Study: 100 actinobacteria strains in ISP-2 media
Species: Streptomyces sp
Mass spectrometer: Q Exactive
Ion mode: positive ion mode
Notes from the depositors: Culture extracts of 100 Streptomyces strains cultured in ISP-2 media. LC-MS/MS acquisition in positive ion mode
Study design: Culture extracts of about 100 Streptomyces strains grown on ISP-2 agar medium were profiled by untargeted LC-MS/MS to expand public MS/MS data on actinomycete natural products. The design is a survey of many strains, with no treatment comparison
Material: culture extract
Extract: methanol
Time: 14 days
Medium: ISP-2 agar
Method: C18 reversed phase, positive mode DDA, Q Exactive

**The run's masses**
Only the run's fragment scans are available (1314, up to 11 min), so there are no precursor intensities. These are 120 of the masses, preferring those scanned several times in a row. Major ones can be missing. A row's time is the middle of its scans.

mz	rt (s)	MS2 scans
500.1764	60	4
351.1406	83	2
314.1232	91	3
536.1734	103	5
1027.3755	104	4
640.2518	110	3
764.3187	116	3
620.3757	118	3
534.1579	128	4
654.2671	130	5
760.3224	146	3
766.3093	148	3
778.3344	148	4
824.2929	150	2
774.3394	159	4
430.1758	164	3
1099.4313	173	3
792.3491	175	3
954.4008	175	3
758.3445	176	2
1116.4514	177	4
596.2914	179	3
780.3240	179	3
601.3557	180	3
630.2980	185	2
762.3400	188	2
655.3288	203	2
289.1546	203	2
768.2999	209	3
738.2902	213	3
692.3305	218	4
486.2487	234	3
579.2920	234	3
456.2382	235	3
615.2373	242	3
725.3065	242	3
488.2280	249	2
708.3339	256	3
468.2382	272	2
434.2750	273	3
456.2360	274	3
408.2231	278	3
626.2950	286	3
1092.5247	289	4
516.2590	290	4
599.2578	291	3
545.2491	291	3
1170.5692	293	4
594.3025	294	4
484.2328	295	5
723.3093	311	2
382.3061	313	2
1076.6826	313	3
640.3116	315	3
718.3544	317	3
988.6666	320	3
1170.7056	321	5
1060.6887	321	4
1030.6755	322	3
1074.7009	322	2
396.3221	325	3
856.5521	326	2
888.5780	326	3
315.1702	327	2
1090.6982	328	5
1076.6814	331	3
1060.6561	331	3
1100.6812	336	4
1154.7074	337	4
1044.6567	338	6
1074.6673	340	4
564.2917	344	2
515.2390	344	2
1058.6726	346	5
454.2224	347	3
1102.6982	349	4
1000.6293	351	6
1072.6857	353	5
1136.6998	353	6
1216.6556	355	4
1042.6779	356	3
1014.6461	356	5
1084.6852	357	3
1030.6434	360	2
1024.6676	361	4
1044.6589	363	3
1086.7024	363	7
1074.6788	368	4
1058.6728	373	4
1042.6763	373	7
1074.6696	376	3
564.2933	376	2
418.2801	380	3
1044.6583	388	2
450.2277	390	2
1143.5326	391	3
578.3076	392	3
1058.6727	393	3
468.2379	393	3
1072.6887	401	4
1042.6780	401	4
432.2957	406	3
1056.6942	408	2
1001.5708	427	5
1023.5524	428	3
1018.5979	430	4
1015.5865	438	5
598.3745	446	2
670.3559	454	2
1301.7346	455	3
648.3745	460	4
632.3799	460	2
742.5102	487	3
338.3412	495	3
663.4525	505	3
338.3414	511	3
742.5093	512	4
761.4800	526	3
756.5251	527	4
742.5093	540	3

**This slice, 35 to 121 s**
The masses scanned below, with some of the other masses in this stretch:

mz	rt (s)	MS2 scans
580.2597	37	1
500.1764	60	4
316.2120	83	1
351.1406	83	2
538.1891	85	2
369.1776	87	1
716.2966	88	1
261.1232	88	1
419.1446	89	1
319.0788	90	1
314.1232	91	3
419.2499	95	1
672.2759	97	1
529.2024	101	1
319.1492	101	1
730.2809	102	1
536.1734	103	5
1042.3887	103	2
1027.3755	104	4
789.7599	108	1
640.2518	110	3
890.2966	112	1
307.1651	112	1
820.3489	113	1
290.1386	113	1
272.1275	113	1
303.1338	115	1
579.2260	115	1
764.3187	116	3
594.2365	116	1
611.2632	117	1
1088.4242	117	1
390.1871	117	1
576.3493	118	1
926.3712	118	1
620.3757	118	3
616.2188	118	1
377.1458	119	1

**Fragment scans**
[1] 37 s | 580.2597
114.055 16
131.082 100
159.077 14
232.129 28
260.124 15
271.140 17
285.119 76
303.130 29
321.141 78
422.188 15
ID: By mass alone: 159.077 C6H11N2O3+, 131.082 C5H11N2O2+, 114.055 C5H8NO2+.

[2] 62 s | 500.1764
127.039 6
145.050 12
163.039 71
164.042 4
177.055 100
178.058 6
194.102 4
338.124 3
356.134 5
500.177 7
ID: Best ion formula, uncertain: C22H30NO12+. (p = 0.89).
Peaks: 500.177: precursor; 356.134: C16H22NO8+ (loss of C6H8O4); 177.055: C10H9O3+; 163.039: C9H7O3+; 145.050: C6H9O4+; 127.039: C6H7O3+

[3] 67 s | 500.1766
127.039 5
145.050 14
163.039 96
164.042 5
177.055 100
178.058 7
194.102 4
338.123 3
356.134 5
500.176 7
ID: Best ion formula, uncertain: C22H30NO12+. (p = 0.89).
Peaks: 500.176: precursor; 356.134: C16H22NO8+ (loss of C6H8O4); 177.055: C10H9O3+; 163.039: C9H7O3+; 145.050: C6H9O4+; 127.039: C6H7O3+

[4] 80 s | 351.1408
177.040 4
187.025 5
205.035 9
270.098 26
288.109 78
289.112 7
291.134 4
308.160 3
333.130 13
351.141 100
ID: Best ion formula, uncertain: C16H24NaO7+. Another ion of the same compound would help confirm this.

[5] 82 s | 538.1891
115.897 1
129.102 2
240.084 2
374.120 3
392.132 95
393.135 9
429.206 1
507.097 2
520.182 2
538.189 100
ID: Likely formula C23H33NO12 ([M+Na]+, ion C23H33NNaO12+). (p = 0.76).
Peaks: 538.189: precursor; 392.132: C17H23NNaO8+ (loss of C6H10O4)

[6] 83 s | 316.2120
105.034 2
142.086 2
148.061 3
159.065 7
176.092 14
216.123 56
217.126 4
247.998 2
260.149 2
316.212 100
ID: Tentatively COC(=O)CCC(=O)OCCN1C(C)(C)CC(O)CC1(C)C (C16H29NO5, [M+H]+). (p = 0.62).
Possible structures for C16H29NO5 [M+H]+ (probability): COC(=O)CCC(=O)OCCN1C(C)(C)CC(O)CC1(C)C, p=0.62; C=C(CC(=O)OC)OOCCN1C(C)(C)CC(O)CC1(C)C, p=0.06; COC(=O)CCC(=O)OCCN1C(C)(C)CCC(O)C1(C)C, p=0.03; other, p=0.29
Peaks: 316.212: precursor; 260.149: C12H22NO5+ (loss of C4H8); 216.123: C10H18NO4+ (loss of C6H12O); 176.092: C7H14NO4+ (loss of C9H16O); 159.065: C7H11O4+ (loss of C9H19NO); 148.061: C5H10NO4+ (loss of C11H20O)

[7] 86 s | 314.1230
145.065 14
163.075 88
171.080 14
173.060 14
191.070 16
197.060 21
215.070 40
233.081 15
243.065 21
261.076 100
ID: Ion formula C14H20NO7+; adduct and structure open. (p = 0.99).
Peaks: 261.076: C14H13O5+ (loss of 2 H2O + NH3); 243.065: C14H11O4+; 233.081: C13H13O4+; 215.070: C13H11O3+; 197.060: C13H9O2+; 191.070: C11H11O3+ (loss of C3H9NO4); 173.060: C11H9O2+; 171.080: C12H11O+; 163.075: C10H11O2+ (loss of C4H9NO5); 145.065: C10H9O+ (loss of C4H11NO6)

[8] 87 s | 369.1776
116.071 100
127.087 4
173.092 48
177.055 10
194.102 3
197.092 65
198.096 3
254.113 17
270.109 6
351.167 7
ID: Best ion formula, uncertain: C16H25N4O6+. (p = 0.85).
Peaks: 351.167: C16H23N4O5+ (loss of H2O); 270.109: C11H16N3O5+ (loss of C5H9NO); 254.113: C11H16N3O4+ (loss of C5H9NO2); 197.092: C9H13N2O3+ (loss of C7H12N2O3); 177.055: C10H9O3+ (loss of C6H16N4O3); 173.092: C7H13N2O3+ (loss of C9H12N2O3); 127.087: C6H11N2O+; 116.071: C5H10NO2+

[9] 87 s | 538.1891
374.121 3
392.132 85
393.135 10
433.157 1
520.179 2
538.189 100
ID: Likely formula C23H33NO12 ([M+Na]+, ion C23H33NNaO12+). (p = 0.77).
Peaks: 538.189: precursor; 392.132: C17H23NNaO8+ (loss of C6H10O4); 374.121: C17H21NNaO7+ (loss of C6H12O5)

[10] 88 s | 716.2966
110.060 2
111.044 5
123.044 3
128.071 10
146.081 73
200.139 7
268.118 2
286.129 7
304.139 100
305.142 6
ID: By mass alone: 146.081 C6H12NO3+, 111.044 C6H7O2+.

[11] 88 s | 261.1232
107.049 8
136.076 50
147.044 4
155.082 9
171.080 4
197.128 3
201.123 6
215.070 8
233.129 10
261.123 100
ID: [M+H]+ of C14H16N2O3; probably cyclo(tyrosyl-prolyl), O=C1NC(Cc2ccc(O)cc2)C(=O)N2CCCC12 or a near isomer. (p = 0.79). Class: Carboxylic acids and derivatives.
Peaks: 261.123: precursor; 233.129: C13H17N2O2+ (loss of CO); 215.070: C13H11O3+ (loss of CH6N2); 171.080: C12H11O+ (loss of C2H6N2O2); 155.082: C7H11N2O2+ (loss of C7H6O); 147.044: C9H7O2+ (loss of C5H10N2O); 136.076: C8H10NO+ (loss of C6H7NO2); 107.049: C7H7O+ (loss of C7H10N2O2)

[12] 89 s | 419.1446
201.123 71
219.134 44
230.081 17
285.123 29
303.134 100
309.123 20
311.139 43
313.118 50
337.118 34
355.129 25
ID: Likely formula C20H22N2O8 ([M+H]+, ion C20H23N2O8+). (p = 0.84).
Peaks: 355.129: C19H19N2O5+ (loss of CH2O2 + H2O); 337.118: C19H17N2O4+; 313.118: C17H17N2O4+ (loss of C3H6O4); 311.139: C18H19N2O3+ (loss of C2H4O5); 309.123: C18H17N2O3+ (loss of C2H6O5); 303.134: C16H19N2O4+ (loss of C4H4O4); 285.123: C16H17N2O3+ (loss of C4H6O5); 230.081: C13H12NO3+ (loss of C7H11NO5); 201.123: C9H17N2O3+

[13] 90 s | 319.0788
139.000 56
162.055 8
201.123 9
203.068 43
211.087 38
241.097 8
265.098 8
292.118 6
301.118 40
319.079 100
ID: Ion formula C14H16NaO7+; adduct and structure open. Another ion of the same compound would help confirm this.

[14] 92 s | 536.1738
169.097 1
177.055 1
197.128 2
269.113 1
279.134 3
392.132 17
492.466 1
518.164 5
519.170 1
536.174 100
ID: [M+Na]+ of C23H31NO12; a weak lead is Methoxyhygromycin A, COC1C(O)C(O)C(NC(=O)C(C)=Cc2ccc(OC3OC(C(C)=O)C(O)C3O)c(O)c2)C(O)C1O or something close to it. (p = 0.58). Class: Organooxygen compounds.
Peaks: 536.174: precursor; 518.164: C23H29NNaO11+ (loss of H2O); 392.132: C17H23NNaO8+ (loss of C6H8O4); 279.134: C17H20NaO2+; 177.055: C10H9O3+

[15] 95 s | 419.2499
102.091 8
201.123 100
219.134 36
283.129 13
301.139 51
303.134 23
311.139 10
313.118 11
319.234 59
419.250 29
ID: Tentatively bisucaberin B, NCCCCCN(O)C(=O)CCC(=O)NCCCCCN(O)C(=O)CCC(=O)O (C18H34N4O7, [M+H]+). (p = 0.57). Class: Fatty Acyls.
Possible structures for C18H34N4O7 [M+H]+ (probability): bisucaberin B, NCCCCCN(O)C(=O)CCC(=O)NCCCCCN(O)C(=O)CCC(=O)O, p=0.57; other, p=0.43
Peaks: 419.250: precursor; 319.234: C14H31N4O4+ (loss of C4H4O3); 301.139: C13H21N2O6+ (loss of C5H14N2O); 219.134: C9H19N2O4+; 201.123: C9H17N2O3+; 102.091: C5H12NO+

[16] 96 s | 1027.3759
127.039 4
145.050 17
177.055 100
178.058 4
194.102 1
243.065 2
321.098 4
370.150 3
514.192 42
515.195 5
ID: Comes out with scan 14, and the two masses fit one molecule, C23H31NO12, as [M+Na]+ there and [2M+H]+ here. That would make the ion C46H63N2O24+.
Peaks: 514.192: C23H32NO12+; 321.098: C16H17O7+; 177.055: C10H9O3+; 145.050: C6H9O4+

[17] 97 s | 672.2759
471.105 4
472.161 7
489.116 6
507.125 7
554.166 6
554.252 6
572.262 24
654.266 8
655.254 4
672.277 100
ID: Precursor loses H2O to 654.266. Ranked ion formulas (unconfirmed): C33H42N3O12+, score 0.34.

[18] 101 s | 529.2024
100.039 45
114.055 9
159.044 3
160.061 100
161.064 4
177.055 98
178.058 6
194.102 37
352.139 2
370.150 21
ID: Ranked ion formulas (unconfirmed): C23H33N2O12+, score 0.54. Assuming C23H33N2O12+: fragments: 370.150 C17H24NO8+, 194.102 C7H16NO5+, 177.055 C10H9O3+, 160.061 C6H10NO4+, 114.055 C5H8NO2+, 100.039 C4H6NO2+.

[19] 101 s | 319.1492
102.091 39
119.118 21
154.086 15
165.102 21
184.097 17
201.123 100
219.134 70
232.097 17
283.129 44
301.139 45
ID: Likely formula C13H22N2O7 ([M+H]+, ion C13H23N2O7+). (p = 0.97).
Possible structures for C13H22N2O7 [M+H]+ (probability): O=C(O)CCC(=O)NCCCCCN(O)C(=O)CCC(=O)O (in silico), p=0.16; other, p=0.84
Peaks: 301.139: C13H21N2O6+ (loss of H2O); 283.129: C13H19N2O5+ (loss of 2 H2O); 219.134: C9H19N2O4+ (loss of C4H4O3); 201.123: C9H17N2O3+ (loss of C4H6O4); 184.097: C9H14NO3+ (loss of C4H9NO4); 165.102: C9H13N2O+ (loss of C4H10O6); 154.086: C8H12NO2+ (loss of C5H11NO5); 119.118: C5H15N2O+; 102.091: C5H12NO+

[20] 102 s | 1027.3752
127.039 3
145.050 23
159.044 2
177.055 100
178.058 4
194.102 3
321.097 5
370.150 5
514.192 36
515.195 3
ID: Comes out with scan 14, and the two masses fit one molecule, C23H31NO12, as [M+Na]+ there and [2M+H]+ here. The ion is then C46H63N2O24+.
Peaks: 514.192: C23H32NO12+; 370.150: C17H24NO8+; 321.097: C16H17O7+; 177.055: C10H9O3+; 145.050: C6H9O4+

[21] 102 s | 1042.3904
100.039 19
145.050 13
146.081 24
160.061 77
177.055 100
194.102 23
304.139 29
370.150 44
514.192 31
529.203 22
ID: By mass alone: 146.081 C6H12NO3+, 100.039 C4H6NO2+.

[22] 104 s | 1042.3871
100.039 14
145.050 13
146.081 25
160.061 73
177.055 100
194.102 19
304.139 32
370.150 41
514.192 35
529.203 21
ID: By mass alone: 146.081 C6H12NO3+, 100.039 C4H6NO2+.

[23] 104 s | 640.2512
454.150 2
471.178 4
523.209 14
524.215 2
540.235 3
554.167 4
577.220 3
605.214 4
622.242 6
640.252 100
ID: Precursor loses H2O to 622.242, H2O + NH3 to 605.214. Ranked ion formulas (unconfirmed): C35H39NNaO9+, score 0.31; C32H38N3O11+, score 0.09.

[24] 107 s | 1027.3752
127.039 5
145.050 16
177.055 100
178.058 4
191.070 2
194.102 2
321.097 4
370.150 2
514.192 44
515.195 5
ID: This mass peaks at the same time as that of scan 14, and together they fit one molecule, C23H31NO12, as [M+Na]+ there and [2M+H]+ here. So this ion is probably C46H63N2O24+.
Peaks: 514.192: C23H32NO12+; 177.055: C10H9O3+; 145.050: C6H9O4+; 127.039: C6H7O3+

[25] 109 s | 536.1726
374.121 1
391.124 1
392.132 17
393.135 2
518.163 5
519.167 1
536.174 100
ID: Likely formula C23H31NO12 ([M+Na]+, ion C23H31NNaO12+). (p = 0.96). Class: Organooxygen compounds.
Possible structures for C23H31NO12 [M+Na]+ (probability): Methoxyhygromycin A, COC1C(O)C(O)C(NC(=O)C(C)=Cc2ccc(OC3OC(C(C)=O)C(O)C3O)c(O)c2)C(O)C1O, p=0.43; CC(=O)C1OC(Oc2ccc(CC(C)C(=O)NC3C(O)C(O)C4OCOC4C3O)cc2O)C(O)C1O (in silico), p=0.04; other, p=0.53
Peaks: 536.174: precursor; 518.163: C23H29NNaO11+ (loss of H2O); 392.132: C17H23NNaO8+ (loss of C6H8O4); 391.124: C16H23O11+ (loss of C7H8NNaO); 374.121: C17H21NNaO7+ (loss of C6H10O5)

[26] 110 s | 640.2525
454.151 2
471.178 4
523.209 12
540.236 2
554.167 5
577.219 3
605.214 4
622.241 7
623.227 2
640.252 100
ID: Precursor loses NH3 to 623.227, H2O to 622.241, H2O + NH3 to 605.214. Ranked ion formulas (unconfirmed): C32H38N3O11+, score 0.13.

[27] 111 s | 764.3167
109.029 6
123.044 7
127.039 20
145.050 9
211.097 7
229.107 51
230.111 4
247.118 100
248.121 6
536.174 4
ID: By mass alone: 127.039 C6H7O3+, 123.044 C7H7O2+, 109.029 C6H5O2+.

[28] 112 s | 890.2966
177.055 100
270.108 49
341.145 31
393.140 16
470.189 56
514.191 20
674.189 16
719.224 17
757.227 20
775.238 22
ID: No confident match or formula.

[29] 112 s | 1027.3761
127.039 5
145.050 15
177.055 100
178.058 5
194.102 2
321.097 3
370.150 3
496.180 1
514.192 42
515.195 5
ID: This mass peaks at the same time as that of scan 14, and the two masses fit one molecule, C23H31NO12, as [M+Na]+ there and [2M+H]+ here. The ion is then C46H63N2O24+.
Peaks: 514.192: C23H32NO12+; 177.055: C10H9O3+; 145.050: C6H9O4+; 127.039: C6H7O3+

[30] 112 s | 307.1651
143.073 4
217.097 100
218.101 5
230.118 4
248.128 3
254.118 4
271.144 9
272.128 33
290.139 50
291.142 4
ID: Ion formula C16H23N2O4+; adduct and structure open. (p = 1.00). Class: Indoles and derivatives.
Peaks: 290.139: C16H20NO4+ (loss of NH3); 272.128: C16H18NO3+ (loss of H2O + NH3); 271.144: C16H19N2O2+ (loss of 2 H2O); 217.097: C12H13N2O2+ (loss of C4H10O2)

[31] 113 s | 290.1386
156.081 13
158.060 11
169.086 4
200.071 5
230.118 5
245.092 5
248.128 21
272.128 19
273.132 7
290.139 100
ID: Best ion formula, uncertain: C16H20NO4+. (p = 0.84).
Peaks: 290.139: precursor; 272.128: C16H18NO3+ (loss of H2O); 248.128: C14H18NO3+ (loss of C2H2O); 230.118: C14H16NO2+ (loss of C2H4O2); 200.071: C12H10NO2+ (loss of C4H10O2); 169.086: C9H13O3+ (loss of C7H7NO); 158.060: C10H8NO+ (loss of C6H12O3); 156.081: C11H10N+ (loss of C5H10O4)

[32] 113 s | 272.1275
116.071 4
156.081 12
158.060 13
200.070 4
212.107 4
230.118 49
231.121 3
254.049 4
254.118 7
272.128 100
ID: Ion formula C16H18NO3+; adduct and structure open. (p = 0.99).
Peaks: 272.128: precursor; 254.118: C16H16NO2+ (loss of H2O); 230.118: C14H16NO2+ (loss of C2H2O); 212.107: C14H14NO+ (loss of C2H4O2); 200.070: C12H10NO2+ (loss of C4H8O); 158.060: C10H8NO+ (loss of C6H10O2); 156.081: C11H10N+ (loss of C5H8O3); 116.071: C5H10NO2+ (loss of C11H8O)

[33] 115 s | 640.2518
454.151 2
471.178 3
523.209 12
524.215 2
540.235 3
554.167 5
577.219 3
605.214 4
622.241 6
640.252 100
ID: Precursor loses H2O to 622.241, H2O + NH3 to 605.214. Ranked ion formulas (unconfirmed): C35H39NNaO9+, score 0.33; C32H38N3O11+, score 0.09.

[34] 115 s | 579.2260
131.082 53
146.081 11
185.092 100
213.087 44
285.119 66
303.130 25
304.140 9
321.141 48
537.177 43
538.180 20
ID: Precursor loses C3H6 to 537.177. By mass alone: 146.081 C6H12NO3+, 131.082 C5H11N2O2+. Ranked ion formulas (unconfirmed): C21H35N6O13+, score 0.18.

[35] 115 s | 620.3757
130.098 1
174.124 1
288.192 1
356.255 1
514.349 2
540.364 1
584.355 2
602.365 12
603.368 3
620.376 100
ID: Likely formula C29H53N3O11 ([M+H]+, ion C29H54N3O11+). (p = 0.81).
Possible structures for C29H53N3O11 [M+H]+ (probability): NC(N)=NCCCC(O)CC(O)CC=CC(O)CC(O)CC=CC(O)CC(O)CC(O)CC=CC(O)CC(O)CC(=O)O (in silico), p=0.19; other, p=0.81
Peaks: 620.376: precursor; 602.365: C29H52N3O10+ (loss of H2O); 584.355: C29H50N3O9+ (loss of 2 H2O); 540.364: C28H50N3O7+ (loss of CH4O4); 514.349: C26H48N3O7+ (loss of C3H6O4); 356.255: C18H34N3O4+; 288.192: C13H26N3O4+; 174.124: C7H16N3O2+; 130.098: C5H12N3O+

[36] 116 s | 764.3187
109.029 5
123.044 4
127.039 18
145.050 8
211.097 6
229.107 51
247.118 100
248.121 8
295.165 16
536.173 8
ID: By mass alone: 127.039 C6H7O3+, 109.029 C6H5O2+.

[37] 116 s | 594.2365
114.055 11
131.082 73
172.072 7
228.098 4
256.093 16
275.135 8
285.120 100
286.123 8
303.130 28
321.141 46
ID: By mass alone: 131.082 C5H11N2O2+, 114.055 C5H8NO2+. Ranked ion formulas (unconfirmed): C20H40N3O17+, score 0.28.

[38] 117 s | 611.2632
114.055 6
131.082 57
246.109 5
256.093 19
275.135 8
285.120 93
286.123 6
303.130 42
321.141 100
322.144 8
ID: By mass alone: 131.082 C5H11N2O2+, 114.055 C5H8NO2+.

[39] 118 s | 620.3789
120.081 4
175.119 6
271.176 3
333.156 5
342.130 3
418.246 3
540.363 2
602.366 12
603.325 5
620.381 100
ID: By mass alone: 120.081 C8H10N+. Commonly read as 120.081 (phenylalanine immonium), though other structures fit.

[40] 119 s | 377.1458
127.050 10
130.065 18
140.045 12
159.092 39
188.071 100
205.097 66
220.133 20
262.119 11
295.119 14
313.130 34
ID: [M+H]+ of C17H20N4O6; probably NC(CC(=O)O)C(=O)NCC(=O)NC(Cc1c[nH]c2ccccc12)C(=O)O or a near isomer. (p = 0.73).
Peaks: 313.130: C16H17N4O3+ (loss of CH2O2 + H2O); 262.119: C13H16N3O3+ (loss of C4H5NO3); 220.133: C13H18NO2+ (loss of C4H3N3O4); 205.097: C11H13N2O2+ (loss of C6H8N2O4); 188.071: C11H10NO2+ (loss of C6H11N3O4); 159.092: C10H11N2+; 140.045: C5H6N3O2+; 130.065: C9H8N+; 127.050: C5H7N2O2+

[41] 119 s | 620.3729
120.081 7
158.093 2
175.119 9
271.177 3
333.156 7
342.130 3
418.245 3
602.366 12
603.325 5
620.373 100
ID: Likely formula C29H53N3O11 ([M+H]+, ion C29H54N3O11+). This scan alone may not settle the call. (p = 0.72).
Possible structures for C29H53N3O11 [M+H]+ (probability): NC(N)=NCCCC(O)CC(O)CC=CC(O)CC(O)CC=CC(O)CC(O)CC(O)CC=CC(O)CC(O)CC(=O)O (in silico), p=0.14; other, p=0.86
Peaks: 620.373: precursor; 602.366: C29H52N3O10+ (loss of H2O); 418.245: C20H36NO8+; 342.130: C16H22O8+•; 333.156: C18H23NO5+•; 158.093: C6H12N3O2+; 120.081: C8H10N+

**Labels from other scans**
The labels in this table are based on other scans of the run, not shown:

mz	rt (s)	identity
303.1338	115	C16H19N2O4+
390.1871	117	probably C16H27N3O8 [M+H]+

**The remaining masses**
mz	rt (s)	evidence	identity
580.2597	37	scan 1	unlabelled
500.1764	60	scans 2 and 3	tentatively C22H30NO12+
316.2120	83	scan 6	tentatively COC(=O)CCC(=O)OCCN1C(C)(C)CC(O)CC1(C)C, C16H29NO5 [M+H]+, usually a lab contaminant
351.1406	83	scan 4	tentatively C16H24NaO7+
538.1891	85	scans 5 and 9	probably C23H33NO12 [M+Na]+
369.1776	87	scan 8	tentatively C16H25N4O6+
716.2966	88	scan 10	unlabelled
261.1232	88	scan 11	likely cyclo(tyrosyl-prolyl) or an isomer, C14H16N2O3 [M+H]+
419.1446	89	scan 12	probably C20H22N2O8 [M+H]+
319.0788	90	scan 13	probably C14H16NaO7+
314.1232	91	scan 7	C14H20NO7+
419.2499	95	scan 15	tentatively bisucaberin B, C18H34N4O7 [M+H]+
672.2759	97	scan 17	unlabelled
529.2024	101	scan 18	unlabelled
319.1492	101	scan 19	probably C13H22N2O7 [M+H]+
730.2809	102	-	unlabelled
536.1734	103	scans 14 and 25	tentatively Methoxyhygromycin A or an isomer, C23H31NO12 [M+Na]+
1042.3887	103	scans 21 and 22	unlabelled
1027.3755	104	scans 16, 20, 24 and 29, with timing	probably [2M+H]+ of the molecule that gives 536.1734 (tentatively Methoxyhygromycin A or an isomer)
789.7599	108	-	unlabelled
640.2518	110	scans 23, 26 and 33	unlabelled
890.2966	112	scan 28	unlabelled
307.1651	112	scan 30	C16H23N2O4+
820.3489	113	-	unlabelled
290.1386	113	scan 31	tentatively C16H20NO4+
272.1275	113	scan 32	C16H18NO3+
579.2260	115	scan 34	unlabelled
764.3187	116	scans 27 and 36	unlabelled
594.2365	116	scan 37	unlabelled
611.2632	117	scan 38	unlabelled
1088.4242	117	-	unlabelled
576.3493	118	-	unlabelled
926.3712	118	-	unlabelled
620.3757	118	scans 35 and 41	probably C29H53N3O11 [M+H]+
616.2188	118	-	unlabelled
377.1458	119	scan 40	likely NC(CC(=O)O)C(=O)NCC(=O)NC(Cc1c[nH]c2ccccc12)C(=O)O or an isomer, C17H20N4O6 [M+H]+

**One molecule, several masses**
- At 103 s, 2 masses probably come from one molecule, tentatively Methoxyhygromycin A or an isomer (C23H31NO12): 536.1734 [M+Na]+ and 1027.3755 [2M+H]+.